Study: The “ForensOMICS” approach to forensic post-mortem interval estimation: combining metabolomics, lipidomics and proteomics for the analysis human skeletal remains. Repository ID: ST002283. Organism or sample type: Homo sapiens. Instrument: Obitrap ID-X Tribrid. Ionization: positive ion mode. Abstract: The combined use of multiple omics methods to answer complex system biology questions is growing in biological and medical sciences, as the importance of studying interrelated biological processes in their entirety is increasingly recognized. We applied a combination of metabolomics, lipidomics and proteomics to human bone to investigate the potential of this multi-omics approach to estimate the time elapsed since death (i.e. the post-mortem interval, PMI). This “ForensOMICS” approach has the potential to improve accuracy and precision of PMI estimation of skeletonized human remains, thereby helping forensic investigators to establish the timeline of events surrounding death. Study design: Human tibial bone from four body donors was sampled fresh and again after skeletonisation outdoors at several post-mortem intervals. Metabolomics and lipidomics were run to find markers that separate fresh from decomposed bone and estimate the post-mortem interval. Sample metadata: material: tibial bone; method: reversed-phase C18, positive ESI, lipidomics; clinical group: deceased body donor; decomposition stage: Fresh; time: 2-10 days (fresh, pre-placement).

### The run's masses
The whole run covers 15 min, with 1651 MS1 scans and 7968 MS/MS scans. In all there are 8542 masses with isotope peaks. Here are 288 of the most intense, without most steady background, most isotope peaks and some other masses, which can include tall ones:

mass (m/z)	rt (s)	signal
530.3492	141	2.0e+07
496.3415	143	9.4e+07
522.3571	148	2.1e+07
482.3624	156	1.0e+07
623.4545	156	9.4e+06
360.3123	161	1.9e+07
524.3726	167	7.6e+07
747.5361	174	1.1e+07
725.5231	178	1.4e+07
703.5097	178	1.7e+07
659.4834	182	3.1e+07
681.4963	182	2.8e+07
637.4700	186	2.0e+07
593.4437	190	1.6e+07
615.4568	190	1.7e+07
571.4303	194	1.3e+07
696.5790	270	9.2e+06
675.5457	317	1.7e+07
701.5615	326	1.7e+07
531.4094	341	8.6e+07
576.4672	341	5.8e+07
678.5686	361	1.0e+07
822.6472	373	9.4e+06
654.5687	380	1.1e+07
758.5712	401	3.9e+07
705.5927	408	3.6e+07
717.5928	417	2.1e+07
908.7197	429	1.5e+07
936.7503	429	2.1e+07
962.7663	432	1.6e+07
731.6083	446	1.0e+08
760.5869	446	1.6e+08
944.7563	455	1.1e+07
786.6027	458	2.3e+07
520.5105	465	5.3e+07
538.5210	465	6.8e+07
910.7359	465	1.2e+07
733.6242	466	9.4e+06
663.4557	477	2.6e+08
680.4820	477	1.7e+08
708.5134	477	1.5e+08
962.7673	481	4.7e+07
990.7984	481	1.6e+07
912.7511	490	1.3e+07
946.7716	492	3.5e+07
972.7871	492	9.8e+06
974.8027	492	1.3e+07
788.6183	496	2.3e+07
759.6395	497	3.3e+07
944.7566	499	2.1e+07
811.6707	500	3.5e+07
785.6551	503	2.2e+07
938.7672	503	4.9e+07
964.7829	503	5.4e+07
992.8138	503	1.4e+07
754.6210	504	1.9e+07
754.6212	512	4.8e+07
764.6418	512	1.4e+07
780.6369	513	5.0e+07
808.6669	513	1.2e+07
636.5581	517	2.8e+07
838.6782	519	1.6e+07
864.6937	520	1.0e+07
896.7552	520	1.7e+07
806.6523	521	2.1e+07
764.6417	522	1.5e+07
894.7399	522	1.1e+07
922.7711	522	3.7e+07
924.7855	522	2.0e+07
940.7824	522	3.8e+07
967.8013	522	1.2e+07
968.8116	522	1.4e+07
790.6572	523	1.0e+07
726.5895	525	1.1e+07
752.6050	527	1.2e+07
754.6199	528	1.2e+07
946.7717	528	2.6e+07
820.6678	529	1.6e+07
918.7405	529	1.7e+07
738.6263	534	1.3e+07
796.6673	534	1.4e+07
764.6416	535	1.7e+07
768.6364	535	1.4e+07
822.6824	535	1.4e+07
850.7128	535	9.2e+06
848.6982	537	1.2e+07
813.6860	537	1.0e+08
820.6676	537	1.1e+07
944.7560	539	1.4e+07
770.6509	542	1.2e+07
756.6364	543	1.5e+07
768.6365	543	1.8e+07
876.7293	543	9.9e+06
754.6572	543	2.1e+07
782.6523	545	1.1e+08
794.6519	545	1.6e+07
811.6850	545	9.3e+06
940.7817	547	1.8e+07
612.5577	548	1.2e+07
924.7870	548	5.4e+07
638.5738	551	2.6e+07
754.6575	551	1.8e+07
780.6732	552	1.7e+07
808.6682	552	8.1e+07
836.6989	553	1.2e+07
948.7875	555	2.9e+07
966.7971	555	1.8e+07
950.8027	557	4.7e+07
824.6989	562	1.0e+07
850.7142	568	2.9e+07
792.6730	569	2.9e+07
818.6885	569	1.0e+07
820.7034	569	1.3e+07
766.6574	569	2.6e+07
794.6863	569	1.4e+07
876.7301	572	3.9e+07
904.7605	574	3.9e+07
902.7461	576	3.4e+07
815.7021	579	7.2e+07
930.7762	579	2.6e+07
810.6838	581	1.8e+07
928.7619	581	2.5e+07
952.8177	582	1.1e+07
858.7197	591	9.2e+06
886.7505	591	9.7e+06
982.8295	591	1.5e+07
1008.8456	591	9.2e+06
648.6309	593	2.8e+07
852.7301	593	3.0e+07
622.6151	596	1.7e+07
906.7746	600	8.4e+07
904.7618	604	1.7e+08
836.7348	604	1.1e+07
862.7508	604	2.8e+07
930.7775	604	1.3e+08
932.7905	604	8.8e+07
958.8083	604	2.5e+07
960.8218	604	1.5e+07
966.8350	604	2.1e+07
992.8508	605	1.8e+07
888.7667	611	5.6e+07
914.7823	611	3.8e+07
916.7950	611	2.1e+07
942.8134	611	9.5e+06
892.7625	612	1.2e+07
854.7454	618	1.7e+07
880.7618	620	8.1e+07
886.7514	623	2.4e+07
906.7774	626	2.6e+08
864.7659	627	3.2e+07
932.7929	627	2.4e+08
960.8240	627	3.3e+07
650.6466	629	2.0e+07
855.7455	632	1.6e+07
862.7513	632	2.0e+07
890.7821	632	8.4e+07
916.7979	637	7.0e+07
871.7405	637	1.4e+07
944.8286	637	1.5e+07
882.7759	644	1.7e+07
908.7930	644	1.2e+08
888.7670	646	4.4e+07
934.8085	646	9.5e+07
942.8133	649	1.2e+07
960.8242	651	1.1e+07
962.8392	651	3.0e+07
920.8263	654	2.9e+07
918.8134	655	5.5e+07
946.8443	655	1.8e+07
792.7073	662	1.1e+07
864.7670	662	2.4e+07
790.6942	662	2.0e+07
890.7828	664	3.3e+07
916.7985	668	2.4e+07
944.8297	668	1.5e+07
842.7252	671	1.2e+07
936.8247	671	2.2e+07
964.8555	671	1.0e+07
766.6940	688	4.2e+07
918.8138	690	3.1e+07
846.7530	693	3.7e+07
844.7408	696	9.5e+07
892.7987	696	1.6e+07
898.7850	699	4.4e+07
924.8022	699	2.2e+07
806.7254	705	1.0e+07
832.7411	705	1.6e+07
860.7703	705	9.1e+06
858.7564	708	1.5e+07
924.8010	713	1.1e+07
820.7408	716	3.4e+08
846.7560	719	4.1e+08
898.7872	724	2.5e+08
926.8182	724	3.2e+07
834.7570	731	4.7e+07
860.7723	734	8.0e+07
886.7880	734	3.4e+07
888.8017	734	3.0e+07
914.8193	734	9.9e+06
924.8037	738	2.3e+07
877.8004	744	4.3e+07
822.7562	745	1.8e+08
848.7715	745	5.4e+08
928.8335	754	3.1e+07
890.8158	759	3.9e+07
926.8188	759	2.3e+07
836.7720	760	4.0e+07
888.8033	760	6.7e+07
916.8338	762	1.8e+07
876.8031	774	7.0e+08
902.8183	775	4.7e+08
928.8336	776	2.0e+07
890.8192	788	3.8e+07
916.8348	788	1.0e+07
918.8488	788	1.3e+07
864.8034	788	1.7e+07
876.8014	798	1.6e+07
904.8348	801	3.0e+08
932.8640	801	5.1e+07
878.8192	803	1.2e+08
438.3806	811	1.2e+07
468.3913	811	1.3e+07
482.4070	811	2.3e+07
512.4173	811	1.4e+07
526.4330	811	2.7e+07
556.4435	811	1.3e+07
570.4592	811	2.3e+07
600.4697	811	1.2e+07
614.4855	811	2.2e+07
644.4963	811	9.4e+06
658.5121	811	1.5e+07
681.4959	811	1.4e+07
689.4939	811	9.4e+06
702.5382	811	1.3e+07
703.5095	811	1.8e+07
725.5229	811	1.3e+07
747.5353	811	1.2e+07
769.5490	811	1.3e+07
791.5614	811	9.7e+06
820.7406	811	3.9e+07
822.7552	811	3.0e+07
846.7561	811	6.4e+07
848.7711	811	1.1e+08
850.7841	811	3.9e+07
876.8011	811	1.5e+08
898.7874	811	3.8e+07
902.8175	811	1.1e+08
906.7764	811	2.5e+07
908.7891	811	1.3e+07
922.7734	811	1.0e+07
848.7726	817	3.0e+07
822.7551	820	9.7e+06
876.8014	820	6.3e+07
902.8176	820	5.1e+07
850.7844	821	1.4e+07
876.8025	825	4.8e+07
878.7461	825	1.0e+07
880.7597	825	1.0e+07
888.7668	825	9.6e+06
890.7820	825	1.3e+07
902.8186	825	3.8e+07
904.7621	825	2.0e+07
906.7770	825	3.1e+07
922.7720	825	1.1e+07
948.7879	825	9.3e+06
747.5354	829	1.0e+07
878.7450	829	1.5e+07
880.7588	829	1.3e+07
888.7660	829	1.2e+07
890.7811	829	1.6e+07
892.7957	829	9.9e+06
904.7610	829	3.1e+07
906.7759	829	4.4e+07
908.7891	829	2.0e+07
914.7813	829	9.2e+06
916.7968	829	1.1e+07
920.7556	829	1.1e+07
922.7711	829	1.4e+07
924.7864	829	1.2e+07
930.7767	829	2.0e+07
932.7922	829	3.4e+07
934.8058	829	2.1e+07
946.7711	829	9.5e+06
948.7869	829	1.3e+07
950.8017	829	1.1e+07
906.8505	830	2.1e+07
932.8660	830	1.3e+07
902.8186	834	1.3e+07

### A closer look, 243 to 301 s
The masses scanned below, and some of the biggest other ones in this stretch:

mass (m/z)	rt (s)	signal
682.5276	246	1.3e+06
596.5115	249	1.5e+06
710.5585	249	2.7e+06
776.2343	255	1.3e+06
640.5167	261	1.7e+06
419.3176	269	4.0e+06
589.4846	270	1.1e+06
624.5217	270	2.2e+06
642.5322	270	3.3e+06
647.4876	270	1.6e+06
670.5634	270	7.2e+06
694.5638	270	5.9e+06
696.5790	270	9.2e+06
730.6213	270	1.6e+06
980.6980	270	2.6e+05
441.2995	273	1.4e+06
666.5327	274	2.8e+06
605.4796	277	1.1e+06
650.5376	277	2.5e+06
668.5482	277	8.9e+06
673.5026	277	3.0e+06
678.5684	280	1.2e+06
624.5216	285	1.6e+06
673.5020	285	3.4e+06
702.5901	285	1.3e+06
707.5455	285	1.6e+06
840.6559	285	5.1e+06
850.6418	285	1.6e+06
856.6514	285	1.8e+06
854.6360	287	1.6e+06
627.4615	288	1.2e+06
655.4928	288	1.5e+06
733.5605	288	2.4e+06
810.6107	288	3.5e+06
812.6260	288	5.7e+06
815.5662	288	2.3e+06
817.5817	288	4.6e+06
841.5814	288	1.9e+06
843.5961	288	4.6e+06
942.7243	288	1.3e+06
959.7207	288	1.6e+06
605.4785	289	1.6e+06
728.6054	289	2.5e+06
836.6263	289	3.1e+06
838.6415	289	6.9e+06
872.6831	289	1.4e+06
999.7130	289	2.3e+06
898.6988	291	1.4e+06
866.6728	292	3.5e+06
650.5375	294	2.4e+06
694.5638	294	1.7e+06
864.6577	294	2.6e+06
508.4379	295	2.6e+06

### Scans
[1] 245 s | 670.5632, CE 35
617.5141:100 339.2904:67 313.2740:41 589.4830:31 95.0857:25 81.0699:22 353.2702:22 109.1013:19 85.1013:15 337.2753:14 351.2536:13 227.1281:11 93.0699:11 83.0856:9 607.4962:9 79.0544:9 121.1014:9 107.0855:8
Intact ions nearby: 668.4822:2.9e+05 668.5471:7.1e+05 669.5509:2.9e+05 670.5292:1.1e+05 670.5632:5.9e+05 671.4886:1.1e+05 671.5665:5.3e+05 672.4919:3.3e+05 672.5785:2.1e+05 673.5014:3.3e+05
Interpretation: Tentative composition C39H76NO7+.
Assigned peaks:
  m/z 617.5141 C39H69O5+ loss of 2 H2O + NH3
  m/z 607.4962 C37H67O6+
  m/z 589.4830 C37H65O5+
  m/z 353.2702 C21H37O4+
  m/z 351.2536 C21H35O4+
  m/z 339.2904 C21H39O3+
  m/z 337.2753 C21H37O3+
  m/z 313.2740 C19H37O3+
  m/z 227.1281 C12H19O4+
  m/z 109.1013 C8H13+
  m/z 107.0855 C8H11+
  m/z 95.0857 C7H11+
  m/z 93.0699 C7H9+
  m/z 85.1013 C6H13+
  m/z 83.0856 C6H11+
  m/z 81.0699 C6H9+
  m/z 79.0544 C6H7+

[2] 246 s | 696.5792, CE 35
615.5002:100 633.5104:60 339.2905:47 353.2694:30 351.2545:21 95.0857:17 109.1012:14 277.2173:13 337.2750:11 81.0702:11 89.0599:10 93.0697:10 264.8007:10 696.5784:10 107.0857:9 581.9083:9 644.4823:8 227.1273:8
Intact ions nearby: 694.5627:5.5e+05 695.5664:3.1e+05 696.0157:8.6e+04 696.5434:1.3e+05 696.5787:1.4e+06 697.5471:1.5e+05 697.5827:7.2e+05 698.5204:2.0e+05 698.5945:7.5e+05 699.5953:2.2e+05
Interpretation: Likely formula C41H74O7 ([M+NH4]+, ion C41H78NO7+).
Assigned peaks:
  m/z 696.5784 C41H78NO7+ (precursor)
  m/z 633.5104 C39H69O6+
  m/z 615.5002 C39H67O5+
  m/z 353.2694 C21H37O4+
  m/z 351.2545 C21H35O4+
  m/z 339.2905 C21H39O3+
  m/z 337.2750 C21H37O3+
  m/z 277.2173 C18H29O2+
  m/z 227.1273 C12H19O4+
  m/z 109.1012 C8H13+
  m/z 107.0857 C8H11+
  m/z 95.0857 C7H11+
  m/z 93.0697 C7H9+
  m/z 81.0702 C6H9+

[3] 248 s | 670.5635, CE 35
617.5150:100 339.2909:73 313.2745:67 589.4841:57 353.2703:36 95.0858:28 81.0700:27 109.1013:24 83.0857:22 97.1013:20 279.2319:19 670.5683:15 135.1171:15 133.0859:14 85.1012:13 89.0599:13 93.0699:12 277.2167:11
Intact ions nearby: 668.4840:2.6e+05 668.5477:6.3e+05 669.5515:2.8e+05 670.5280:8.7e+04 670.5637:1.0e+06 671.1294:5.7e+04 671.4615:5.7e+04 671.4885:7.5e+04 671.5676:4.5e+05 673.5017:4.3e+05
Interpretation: Likely formula C39H72O7 ([M+NH4]+, ion C39H76NO7+).
Assigned peaks:
  m/z 670.5683 C39H76NO7+ (precursor)
  m/z 617.5150 C39H69O5+ loss of 2 H2O + NH3
  m/z 589.4841 C37H65O5+
  m/z 353.2703 C21H37O4+
  m/z 339.2909 C21H39O3+
  m/z 313.2745 C19H37O3+
  m/z 279.2319 C18H31O2+
  m/z 277.2167 C18H29O2+
  m/z 109.1013 C8H13+
  m/z 97.1013 C7H13+
  m/z 95.0858 C7H11+
  m/z 93.0699 C7H9+
  m/z 85.1012 C6H13+
  m/z 83.0857 C6H11+
  m/z 81.0700 C6H9+

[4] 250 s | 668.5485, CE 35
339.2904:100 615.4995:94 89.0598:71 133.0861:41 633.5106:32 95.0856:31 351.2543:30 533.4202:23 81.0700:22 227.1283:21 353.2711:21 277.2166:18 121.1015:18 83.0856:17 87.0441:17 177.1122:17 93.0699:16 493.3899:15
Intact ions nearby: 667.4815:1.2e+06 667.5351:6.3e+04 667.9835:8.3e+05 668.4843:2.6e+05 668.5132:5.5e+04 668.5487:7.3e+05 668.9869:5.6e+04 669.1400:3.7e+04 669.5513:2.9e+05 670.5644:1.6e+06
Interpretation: Tentative composition C39H74NO7+. The spectrum may be mixed.
Assigned peaks:
  m/z 633.5106 C39H69O6+ loss of H2O + NH3
  m/z 615.4995 C39H67O5+ loss of 2 H2O + NH3
  m/z 493.3899 C30H53O5+ loss of C9H21NO2
  m/z 353.2711 C24H35NO+•
  m/z 351.2543 C21H35O4+
  m/z 339.2904 C21H39O3+
  m/z 277.2166 C18H29O2+
  m/z 227.1283 C12H19O4+
  m/z 95.0856 C7H11+
  m/z 93.0699 C7H9+
  m/z 87.0441 C4H7O2+
  m/z 83.0856 C6H11+
  m/z 81.0700 C6H9+

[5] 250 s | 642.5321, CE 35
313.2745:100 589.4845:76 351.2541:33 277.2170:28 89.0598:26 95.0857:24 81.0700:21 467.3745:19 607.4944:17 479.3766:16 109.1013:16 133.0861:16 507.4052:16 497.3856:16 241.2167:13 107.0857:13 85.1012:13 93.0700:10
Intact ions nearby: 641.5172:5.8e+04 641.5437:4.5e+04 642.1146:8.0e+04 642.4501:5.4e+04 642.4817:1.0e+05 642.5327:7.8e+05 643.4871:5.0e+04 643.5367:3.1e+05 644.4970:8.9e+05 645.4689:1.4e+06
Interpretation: Tentative composition C37H72NO7+.
Assigned peaks:
  m/z 607.4944 C37H67O6+ loss of H2O + NH3
  m/z 589.4845 C37H65O5+ loss of 2 H2O + NH3
  m/z 497.3856 C29H53O6+ loss of C8H19NO
  m/z 467.3745 C28H51O5+ loss of C9H21NO2
  m/z 351.2541 C21H35O4+
  m/z 313.2745 C19H37O3+
  m/z 277.2170 C18H29O2+
  m/z 241.2167 C15H29O2+
  m/z 109.1013 C8H13+
  m/z 107.0857 C8H11+
  m/z 95.0857 C7H11+
  m/z 93.0700 C7H9+
  m/z 85.1012 C6H13+
  m/z 81.0700 C6H9+

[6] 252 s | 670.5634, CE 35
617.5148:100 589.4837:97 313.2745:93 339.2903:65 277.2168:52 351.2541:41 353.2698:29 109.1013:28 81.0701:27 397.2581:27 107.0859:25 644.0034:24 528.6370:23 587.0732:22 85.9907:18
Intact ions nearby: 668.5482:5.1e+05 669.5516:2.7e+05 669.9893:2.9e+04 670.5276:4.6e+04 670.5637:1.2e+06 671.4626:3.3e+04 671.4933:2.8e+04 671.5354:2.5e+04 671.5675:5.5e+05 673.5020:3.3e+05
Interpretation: Likely formula C39H72O7 ([M+NH4]+, ion C39H76NO7+).
Assigned peaks:
  m/z 617.5148 C39H69O5+ loss of 2 H2O + NH3
  m/z 589.4837 C37H65O5+
  m/z 353.2698 C21H37O4+
  m/z 351.2541 C21H35O4+
  m/z 339.2903 C21H39O3+
  m/z 313.2745 C19H37O3+
  m/z 277.2168 C18H29O2+
  m/z 109.1013 C8H13+
  m/z 107.0859 C8H11+
  m/z 81.0701 C6H9+

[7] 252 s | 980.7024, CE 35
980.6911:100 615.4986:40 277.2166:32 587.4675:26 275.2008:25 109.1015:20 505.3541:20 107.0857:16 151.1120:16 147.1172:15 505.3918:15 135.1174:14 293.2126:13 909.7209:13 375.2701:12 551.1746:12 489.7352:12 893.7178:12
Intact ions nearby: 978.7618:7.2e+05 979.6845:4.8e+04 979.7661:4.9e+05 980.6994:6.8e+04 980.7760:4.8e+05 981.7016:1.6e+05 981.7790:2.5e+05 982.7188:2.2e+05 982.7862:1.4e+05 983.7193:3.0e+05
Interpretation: Low-mass fragments fit 151.1120 C10H15O+, 147.1172 C11H15+, 109.1015 C8H13+, 107.0857 C8H11+. Formula: undetermined. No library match. The spectrum may be mixed.

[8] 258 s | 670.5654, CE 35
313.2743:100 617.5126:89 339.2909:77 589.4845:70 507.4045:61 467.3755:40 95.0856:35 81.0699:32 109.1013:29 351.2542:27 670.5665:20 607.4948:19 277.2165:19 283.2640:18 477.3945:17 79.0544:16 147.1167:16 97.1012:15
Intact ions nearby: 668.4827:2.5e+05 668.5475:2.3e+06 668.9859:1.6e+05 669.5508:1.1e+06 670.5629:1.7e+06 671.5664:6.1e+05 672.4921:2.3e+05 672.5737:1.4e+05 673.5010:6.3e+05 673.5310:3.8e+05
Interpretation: Likely formula C39H72O7 ([M+NH4]+, ion C39H76NO7+).
Assigned peaks:
  m/z 670.5665 C39H76NO7+ (precursor)
  m/z 617.5126 C39H69O5+ loss of 2 H2O + NH3
  m/z 607.4948 C37H67O6+
  m/z 589.4845 C37H65O5+
  m/z 467.3755 C28H51O5+
  m/z 351.2542 C21H35O4+
  m/z 339.2909 C21H39O3+
  m/z 313.2743 C19H37O3+
  m/z 283.2640 C18H35O2+
  m/z 277.2165 C18H29O2+
  m/z 147.1167 C11H15+
  m/z 109.1013 C8H13+
  m/z 97.1012 C7H13+
  m/z 95.0856 C7H11+
  m/z 81.0699 C6H9+
  m/z 79.0544 C6H7+

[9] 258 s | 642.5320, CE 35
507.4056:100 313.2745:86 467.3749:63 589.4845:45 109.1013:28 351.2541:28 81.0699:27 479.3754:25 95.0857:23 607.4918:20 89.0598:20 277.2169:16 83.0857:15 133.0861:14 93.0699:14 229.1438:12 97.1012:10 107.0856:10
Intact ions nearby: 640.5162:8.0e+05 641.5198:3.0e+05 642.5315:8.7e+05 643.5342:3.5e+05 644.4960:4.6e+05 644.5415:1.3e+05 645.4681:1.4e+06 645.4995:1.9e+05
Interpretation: Tentative composition C37H72NO7+.
Assigned peaks:
  m/z 607.4918 C37H67O6+ loss of H2O + NH3
  m/z 589.4845 C37H65O5+ loss of 2 H2O + NH3
  m/z 467.3749 C28H51O5+ loss of C9H21NO2
  m/z 351.2541 C21H35O4+
  m/z 313.2745 C19H37O3+
  m/z 277.2169 C18H29O2+
  m/z 229.1438 C12H21O4+
  m/z 109.1013 C8H13+
  m/z 107.0856 C8H11+
  m/z 97.1012 C7H13+
  m/z 95.0857 C7H11+
  m/z 93.0699 C7H9+
  m/z 83.0857 C6H11+
  m/z 81.0699 C6H9+

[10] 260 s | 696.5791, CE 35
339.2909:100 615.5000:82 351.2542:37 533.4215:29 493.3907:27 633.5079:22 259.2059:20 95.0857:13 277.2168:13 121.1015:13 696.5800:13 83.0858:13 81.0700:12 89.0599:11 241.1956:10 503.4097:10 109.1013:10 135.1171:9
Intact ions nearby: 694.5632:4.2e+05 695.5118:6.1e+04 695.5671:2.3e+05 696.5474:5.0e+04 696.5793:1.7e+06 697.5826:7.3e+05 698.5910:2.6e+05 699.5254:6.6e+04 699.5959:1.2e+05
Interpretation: Likely formula C41H74O7 ([M+NH4]+, ion C41H78NO7+).
Assigned peaks:
  m/z 696.5800 C41H78NO7+ (precursor)
  m/z 633.5079 C39H69O6+
  m/z 615.5000 C39H67O5+
  m/z 493.3907 C30H53O5+
  m/z 351.2542 C21H35O4+
  m/z 339.2909 C21H39O3+
  m/z 277.2168 C18H29O2+
  m/z 259.2059 C18H27O+
  m/z 241.1956 C18H25+
  m/z 109.1013 C8H13+
  m/z 95.0857 C7H11+
  m/z 83.0858 C6H11+
  m/z 81.0700 C6H9+

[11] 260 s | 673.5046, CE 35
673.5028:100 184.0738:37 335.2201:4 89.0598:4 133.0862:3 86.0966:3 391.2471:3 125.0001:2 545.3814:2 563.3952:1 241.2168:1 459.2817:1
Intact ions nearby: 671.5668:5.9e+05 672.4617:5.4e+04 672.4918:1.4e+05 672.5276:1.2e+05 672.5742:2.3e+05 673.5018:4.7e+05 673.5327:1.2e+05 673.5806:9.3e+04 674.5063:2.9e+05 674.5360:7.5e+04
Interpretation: Low-mass fragments fit 133.0862 C6H13O3+, 89.0598 C4H9O2+, 86.0966 C5H12N+. Formula: undetermined. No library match.

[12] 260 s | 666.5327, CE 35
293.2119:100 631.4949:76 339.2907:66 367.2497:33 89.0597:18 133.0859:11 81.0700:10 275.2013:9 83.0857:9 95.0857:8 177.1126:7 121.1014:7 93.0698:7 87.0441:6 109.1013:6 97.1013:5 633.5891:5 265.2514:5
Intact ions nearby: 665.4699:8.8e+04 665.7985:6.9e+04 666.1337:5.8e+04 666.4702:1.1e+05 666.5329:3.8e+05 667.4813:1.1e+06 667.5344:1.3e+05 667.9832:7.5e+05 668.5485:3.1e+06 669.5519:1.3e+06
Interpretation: Likely formula C39H68O7 ([M+NH4]+, ion C39H72NO7+).
Assigned peaks:
  m/z 631.4949 C39H67O6+ loss of H2O + NH3
  m/z 367.2497 C21H35O5+
  m/z 339.2907 C21H39O3+
  m/z 293.2119 C18H29O3+
  m/z 275.2013 C18H27O2+
  m/z 109.1013 C8H13+
  m/z 97.1013 C7H13+
  m/z 95.0857 C7H11+
  m/z 93.0698 C7H9+
  m/z 87.0441 C4H7O2+
  m/z 83.0857 C6H11+
  m/z 81.0700 C6H9+

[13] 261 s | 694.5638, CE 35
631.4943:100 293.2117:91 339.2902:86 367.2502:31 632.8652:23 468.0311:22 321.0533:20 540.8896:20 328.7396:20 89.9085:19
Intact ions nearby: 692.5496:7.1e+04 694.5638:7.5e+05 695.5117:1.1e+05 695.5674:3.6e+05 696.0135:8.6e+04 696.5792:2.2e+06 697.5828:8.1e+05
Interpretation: Ranked ion formulas (unconfirmed): C41H76NO7+, score 0.65. The first would be C41H75NO7 as [M+H]+. If C41H76NO7+: peaks explained: 631.4943 C39H67O6+, 339.2902 C21H39O3+, 293.2117 C18H29O3+. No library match.

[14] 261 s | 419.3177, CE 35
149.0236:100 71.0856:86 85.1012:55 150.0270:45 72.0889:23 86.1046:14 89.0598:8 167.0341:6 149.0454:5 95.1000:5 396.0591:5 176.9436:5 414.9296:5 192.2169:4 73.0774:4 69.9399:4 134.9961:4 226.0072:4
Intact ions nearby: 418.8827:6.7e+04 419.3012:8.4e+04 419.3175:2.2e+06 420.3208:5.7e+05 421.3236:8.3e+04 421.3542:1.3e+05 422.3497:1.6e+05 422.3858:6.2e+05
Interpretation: Likely formula C26H42O4 ([M+H]+, ion C26H43O4+). A better scan would help confirm this.
Ranked candidates for C26H42O4 [M+H]+:
  Diisononyl phthalate, CC(C)CCCCCCOC(=O)c1ccccc1C(=O)OCCCCCCC(C)C: 0.29
  CC(C)CCCCCCCCCCCOC(=O)c1ccccc1C(=O)OCC(C)C: 0.06
  Dinonyl phthalate, CCCCCCCCCOC(=O)c1ccccc1C(=O)OCCCCCCCCC: 0.06
  Octyl decyl phthalate, CCCCCCCCCCOC(=O)c1ccccc1C(=O)OCCCCCCCC: 0.06
  bis(4,5-dimethylheptyl) benzene-1,2-dicarboxylate, CCC(C)C(C)CCCOC(=O)c1ccccc1C(=O)OCCCC(C)C(C)CC: 0.03
  something else: 0.50
Assigned peaks:
  m/z 167.0341 C8H7O4+
  m/z 149.0236 C8H5O3+
  m/z 85.1012 C6H13+
  m/z 71.0856 C5H11+

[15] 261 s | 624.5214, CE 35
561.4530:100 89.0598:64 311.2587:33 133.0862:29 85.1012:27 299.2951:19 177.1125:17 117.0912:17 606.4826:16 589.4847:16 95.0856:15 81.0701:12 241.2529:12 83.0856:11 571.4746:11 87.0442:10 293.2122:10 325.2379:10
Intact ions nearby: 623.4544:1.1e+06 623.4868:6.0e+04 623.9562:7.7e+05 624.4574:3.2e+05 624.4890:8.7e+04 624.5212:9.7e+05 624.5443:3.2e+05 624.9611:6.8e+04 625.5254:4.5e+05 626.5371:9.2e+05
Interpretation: Tentative composition C37H70NO6+. The spectrum may be mixed.
Assigned peaks:
  m/z 589.4847 C37H65O5+ loss of H2O + NH3
  m/z 571.4746 C37H63O4+ loss of 2 H2O + NH3
  m/z 561.4530 C35H61O5+
  m/z 325.2379 C19H33O4+
  m/z 311.2587 C19H35O3+
  m/z 299.2951 C19H39O2+
  m/z 293.2122 C18H29O3+
  m/z 241.2529 C16H33O+
  m/z 117.0912 C6H13O2+
  m/z 95.0856 C7H11+
  m/z 87.0442 C4H7O2+
  m/z 85.1012 C6H13+
  m/z 83.0856 C6H11+
  m/z 81.0701 C6H9+

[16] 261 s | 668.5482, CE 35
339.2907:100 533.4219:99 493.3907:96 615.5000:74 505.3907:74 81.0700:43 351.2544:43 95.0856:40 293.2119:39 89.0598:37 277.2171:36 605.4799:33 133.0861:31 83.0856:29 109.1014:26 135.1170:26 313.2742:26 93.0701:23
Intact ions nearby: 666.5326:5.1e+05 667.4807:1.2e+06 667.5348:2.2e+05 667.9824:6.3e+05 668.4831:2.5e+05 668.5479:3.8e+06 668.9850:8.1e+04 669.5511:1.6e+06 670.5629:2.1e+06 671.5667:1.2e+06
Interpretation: Likely formula C39H70O7 ([M+NH4]+, ion C39H74NO7+). A better scan would help confirm this.
Assigned peaks:
  m/z 615.5000 C39H67O5+ loss of 2 H2O + NH3
  m/z 605.4799 C37H65O6+
  m/z 493.3907 C30H53O5+ loss of C9H21NO2
  m/z 351.2544 C21H35O4+
  m/z 339.2907 C21H39O3+
  m/z 313.2742 C19H37O3+
  m/z 293.2119 C18H29O3+
  m/z 277.2171 C18H29O2+
  m/z 109.1014 C8H13+
  m/z 95.0856 C7H11+
  m/z 93.0701 C7H9+
  m/z 83.0856 C6H11+
  m/z 81.0700 C6H9+

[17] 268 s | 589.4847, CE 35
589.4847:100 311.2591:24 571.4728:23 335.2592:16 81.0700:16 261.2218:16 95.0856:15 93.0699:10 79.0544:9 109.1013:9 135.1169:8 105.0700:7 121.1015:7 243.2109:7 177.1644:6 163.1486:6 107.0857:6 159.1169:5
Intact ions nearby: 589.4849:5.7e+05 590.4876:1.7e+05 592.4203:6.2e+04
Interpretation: Ion formula C37H65O5+; adduct and structure open. Likely class: Glycerolipids.
Assigned peaks:
  m/z 589.4847 C37H65O5+ (precursor)
  m/z 571.4728 C37H63O4+ loss of H2O
  m/z 335.2592 C21H35O3+
  m/z 311.2591 C19H35O3+
  m/z 261.2218 C18H29O+
  m/z 243.2109 C18H27+
  m/z 177.1644 C13H21+
  m/z 163.1486 C12H19+
  m/z 159.1169 C12H15+
  m/z 109.1013 C8H13+
  m/z 107.0857 C8H11+
  m/z 105.0700 C8H9+
  m/z 95.0856 C7H11+
  m/z 93.0699 C7H9+
  m/z 81.0700 C6H9+
  m/z 79.0544 C6H7+

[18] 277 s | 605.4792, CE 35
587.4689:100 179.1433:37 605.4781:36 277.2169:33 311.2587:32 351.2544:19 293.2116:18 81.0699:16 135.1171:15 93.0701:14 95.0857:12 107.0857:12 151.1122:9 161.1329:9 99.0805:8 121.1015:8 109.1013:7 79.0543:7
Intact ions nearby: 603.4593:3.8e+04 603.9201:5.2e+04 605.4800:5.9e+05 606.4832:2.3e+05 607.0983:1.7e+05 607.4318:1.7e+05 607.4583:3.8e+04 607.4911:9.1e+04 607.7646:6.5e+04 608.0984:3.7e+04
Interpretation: This mass peaks at the same time as that of scan 16, which has this ion among its fragments, so it may be a piece formed before the scan. Without that clue: Ion formula C37H65O6+; adduct and structure open. Likely class: Glycerolipids.
Assigned peaks:
  m/z 605.4781 C37H65O6+ (precursor)
  m/z 587.4689 C37H63O5+ loss of H2O
  m/z 351.2544 C21H35O4+
  m/z 311.2587 C19H35O3+
  m/z 293.2116 C18H29O3+
  m/z 277.2169 C18H29O2+
  m/z 179.1433 C12H19O+
  m/z 161.1329 C12H17+
  m/z 151.1122 C10H15O+
  m/z 109.1013 C8H13+
  m/z 107.0857 C8H11+
  m/z 99.0805 C6H11O+
  m/z 95.0857 C7H11+
  m/z 93.0701 C7H9+
  m/z 81.0699 C6H9+
  m/z 79.0543 C6H7+

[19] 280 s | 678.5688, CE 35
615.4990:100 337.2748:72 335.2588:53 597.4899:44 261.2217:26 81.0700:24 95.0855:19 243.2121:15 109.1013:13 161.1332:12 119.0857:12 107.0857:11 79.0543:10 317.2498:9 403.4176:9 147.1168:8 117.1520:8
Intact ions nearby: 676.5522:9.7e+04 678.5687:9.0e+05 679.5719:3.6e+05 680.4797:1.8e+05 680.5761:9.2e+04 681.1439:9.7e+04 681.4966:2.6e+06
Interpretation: Likely formula C41H72O6 ([M+NH4]+, ion C41H76NO6+).
Assigned peaks:
  m/z 615.4990 C39H67O5+
  m/z 597.4899 C39H65O4+
  m/z 337.2748 C21H37O3+
  m/z 335.2588 C21H35O3+
  m/z 261.2217 C18H29O+
  m/z 161.1332 C12H17+
  m/z 147.1168 C11H15+
  m/z 119.0857 C9H11+
  m/z 109.1013 C8H13+
  m/z 107.0857 C8H11+
  m/z 95.0855 C7H11+
  m/z 81.0700 C6H9+
  m/z 79.0543 C6H7+

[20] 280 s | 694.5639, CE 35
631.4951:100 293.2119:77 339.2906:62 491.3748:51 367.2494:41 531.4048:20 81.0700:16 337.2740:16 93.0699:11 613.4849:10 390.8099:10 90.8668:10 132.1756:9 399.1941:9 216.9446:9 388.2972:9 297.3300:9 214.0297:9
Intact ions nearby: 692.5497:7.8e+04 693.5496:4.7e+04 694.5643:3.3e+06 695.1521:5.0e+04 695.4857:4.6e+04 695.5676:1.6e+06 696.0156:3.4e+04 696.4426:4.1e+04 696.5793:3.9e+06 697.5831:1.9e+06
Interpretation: Best formula C41H75NO7 as [M+H]+; not identified further.
Assigned peaks:
  m/z 631.4951 C39H67O6+
  m/z 613.4849 C39H65O5+
  m/z 491.3748 C30H51O5+
  m/z 367.2494 C21H35O5+
  m/z 339.2906 C21H39O3+
  m/z 337.2740 C21H37O3+
  m/z 293.2119 C18H29O3+
  m/z 93.0699 C7H9+
  m/z 81.0700 C6H9+

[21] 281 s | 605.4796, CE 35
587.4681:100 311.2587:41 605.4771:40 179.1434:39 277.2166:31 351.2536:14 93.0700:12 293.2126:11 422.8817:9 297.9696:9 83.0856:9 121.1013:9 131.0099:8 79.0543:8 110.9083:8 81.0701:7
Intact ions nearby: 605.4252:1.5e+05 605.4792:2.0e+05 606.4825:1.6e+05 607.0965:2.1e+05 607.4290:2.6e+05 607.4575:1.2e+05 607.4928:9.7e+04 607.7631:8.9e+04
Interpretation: This mass peaks at the same time as that of scan 16, which has this ion among its fragments, so it may be a piece broken off in the ion source. Going by this scan only: Ion formula C37H65O6+; adduct and structure open.
Assigned peaks:
  m/z 605.4771 C37H65O6+ (precursor)
  m/z 587.4681 C37H63O5+ loss of H2O
  m/z 351.2536 C21H35O4+
  m/z 311.2587 C19H35O3+
  m/z 277.2166 C18H29O2+
  m/z 179.1434 C12H19O+
  m/z 93.0700 C7H9+
  m/z 83.0856 C6H11+
  m/z 81.0701 C6H9+
  m/z 79.0543 C6H7+

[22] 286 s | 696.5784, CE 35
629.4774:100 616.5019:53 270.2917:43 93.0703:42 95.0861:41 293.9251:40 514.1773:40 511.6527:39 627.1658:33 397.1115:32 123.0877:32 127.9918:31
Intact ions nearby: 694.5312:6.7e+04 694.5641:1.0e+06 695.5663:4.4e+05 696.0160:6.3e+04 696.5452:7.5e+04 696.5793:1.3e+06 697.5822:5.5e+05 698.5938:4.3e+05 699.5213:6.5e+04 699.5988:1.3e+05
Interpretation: Tentative composition C41H78NO7+. A better scan would help confirm this. Some main peaks are unassigned, so the spectrum may be mixed.

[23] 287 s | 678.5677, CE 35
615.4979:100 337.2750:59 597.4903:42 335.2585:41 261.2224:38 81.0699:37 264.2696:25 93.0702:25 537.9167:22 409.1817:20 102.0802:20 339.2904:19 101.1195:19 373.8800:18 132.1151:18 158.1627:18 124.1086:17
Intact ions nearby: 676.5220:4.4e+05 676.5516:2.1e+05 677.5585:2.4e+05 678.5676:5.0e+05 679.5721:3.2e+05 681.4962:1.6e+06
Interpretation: Ion formula C41H76NO6+; adduct and structure open.
Assigned peaks:
  m/z 615.4979 C39H67O5+
  m/z 597.4903 C39H65O4+
  m/z 339.2904 C21H39O3+
  m/z 337.2750 C21H37O3+
  m/z 335.2585 C21H35O3+
  m/z 264.2696 C18H34N+
  m/z 261.2224 C18H29O+
  m/z 93.0702 C7H9+
  m/z 81.0699 C6H9+

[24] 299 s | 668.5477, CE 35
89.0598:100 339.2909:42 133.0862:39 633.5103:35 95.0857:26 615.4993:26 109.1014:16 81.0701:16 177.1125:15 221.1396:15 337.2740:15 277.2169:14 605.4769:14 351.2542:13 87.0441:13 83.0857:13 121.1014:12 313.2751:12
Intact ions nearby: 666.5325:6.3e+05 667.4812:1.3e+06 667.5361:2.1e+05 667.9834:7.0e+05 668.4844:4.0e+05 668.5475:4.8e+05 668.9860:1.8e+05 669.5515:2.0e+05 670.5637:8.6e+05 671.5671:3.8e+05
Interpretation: Likely formula C39H70O7 ([M+NH4]+, ion C39H74NO7+). The spectrum may be mixed.
Assigned peaks:
  m/z 633.5103 C39H69O6+ loss of H2O + NH3
  m/z 615.4993 C39H67O5+ loss of 2 H2O + NH3
  m/z 605.4769 C37H65O6+
  m/z 351.2542 C21H35O4+
  m/z 339.2909 C21H39O3+
  m/z 337.2740 C21H37O3+
  m/z 313.2751 C19H37O3+
  m/z 277.2169 C18H29O2+
  m/z 109.1014 C8H13+
  m/z 95.0857 C7H11+
  m/z 87.0441 C4H7O2+
  m/z 83.0857 C6H11+
  m/z 81.0701 C6H9+

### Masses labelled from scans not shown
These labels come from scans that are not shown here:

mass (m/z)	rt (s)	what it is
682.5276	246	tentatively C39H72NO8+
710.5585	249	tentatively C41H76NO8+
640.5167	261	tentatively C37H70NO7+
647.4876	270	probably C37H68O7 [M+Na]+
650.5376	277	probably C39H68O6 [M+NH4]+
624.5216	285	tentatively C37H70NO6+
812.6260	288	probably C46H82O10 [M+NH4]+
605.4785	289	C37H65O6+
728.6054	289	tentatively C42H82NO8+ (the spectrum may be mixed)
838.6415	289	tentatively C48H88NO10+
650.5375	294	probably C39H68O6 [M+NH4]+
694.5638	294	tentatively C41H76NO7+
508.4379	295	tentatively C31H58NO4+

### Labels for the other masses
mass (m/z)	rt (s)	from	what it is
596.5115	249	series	likely an ethoxylated polymer, in a series 44.026 Da apart in neutral mass
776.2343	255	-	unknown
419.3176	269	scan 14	probably C26H42O4 [M+H]+
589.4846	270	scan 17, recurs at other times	C37H65O5+ (perhaps background, or a peak's tail)
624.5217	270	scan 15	tentatively C37H70NO6+ (the spectrum may be mixed)
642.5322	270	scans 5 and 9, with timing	probably [M+NH4]+ of the molecule that gives 647.4876 (C37H68O7)
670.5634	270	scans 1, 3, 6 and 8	probably C39H72O7 [M+NH4]+
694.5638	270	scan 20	probably C41H75NO7 [M+H]+
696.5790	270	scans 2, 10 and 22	probably C41H74O7 [M+NH4]+
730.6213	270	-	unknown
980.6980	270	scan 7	unknown
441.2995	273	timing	probably [M+Na]+ of the molecule that gives 419.3176 (C26H42O4)
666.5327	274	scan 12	probably C39H68O7 [M+NH4]+
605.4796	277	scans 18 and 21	C37H65O6+
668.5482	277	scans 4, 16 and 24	probably C39H70O7 [M+NH4]+
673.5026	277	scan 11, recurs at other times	unknown (perhaps background, or a peak's tail)
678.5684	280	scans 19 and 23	probably C41H72O6 [M+NH4]+
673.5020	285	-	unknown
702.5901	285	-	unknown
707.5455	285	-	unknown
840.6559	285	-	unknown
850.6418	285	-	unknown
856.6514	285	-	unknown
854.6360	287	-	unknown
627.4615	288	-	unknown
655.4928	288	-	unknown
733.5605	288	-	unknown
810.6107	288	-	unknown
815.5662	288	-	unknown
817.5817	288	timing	probably [M+Na]+ of the molecule that gives 812.6260 (C46H82O10)
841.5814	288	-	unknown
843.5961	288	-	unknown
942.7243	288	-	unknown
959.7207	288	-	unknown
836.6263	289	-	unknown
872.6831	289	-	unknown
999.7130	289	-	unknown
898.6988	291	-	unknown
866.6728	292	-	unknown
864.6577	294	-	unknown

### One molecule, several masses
- At 269 s, 2 masses probably come from one molecule, C26H42O4: 419.3176 [M+H]+ and 441.2995 [M+Na]+.
- At 270 s, 2 masses probably come from one molecule, C37H68O7: 647.4876 [M+Na]+ and 642.5322 [M+NH4]+.
- At 288 s, 2 masses probably come from one molecule, C46H82O10: 812.6260 [M+NH4]+ and 817.5817 [M+Na]+.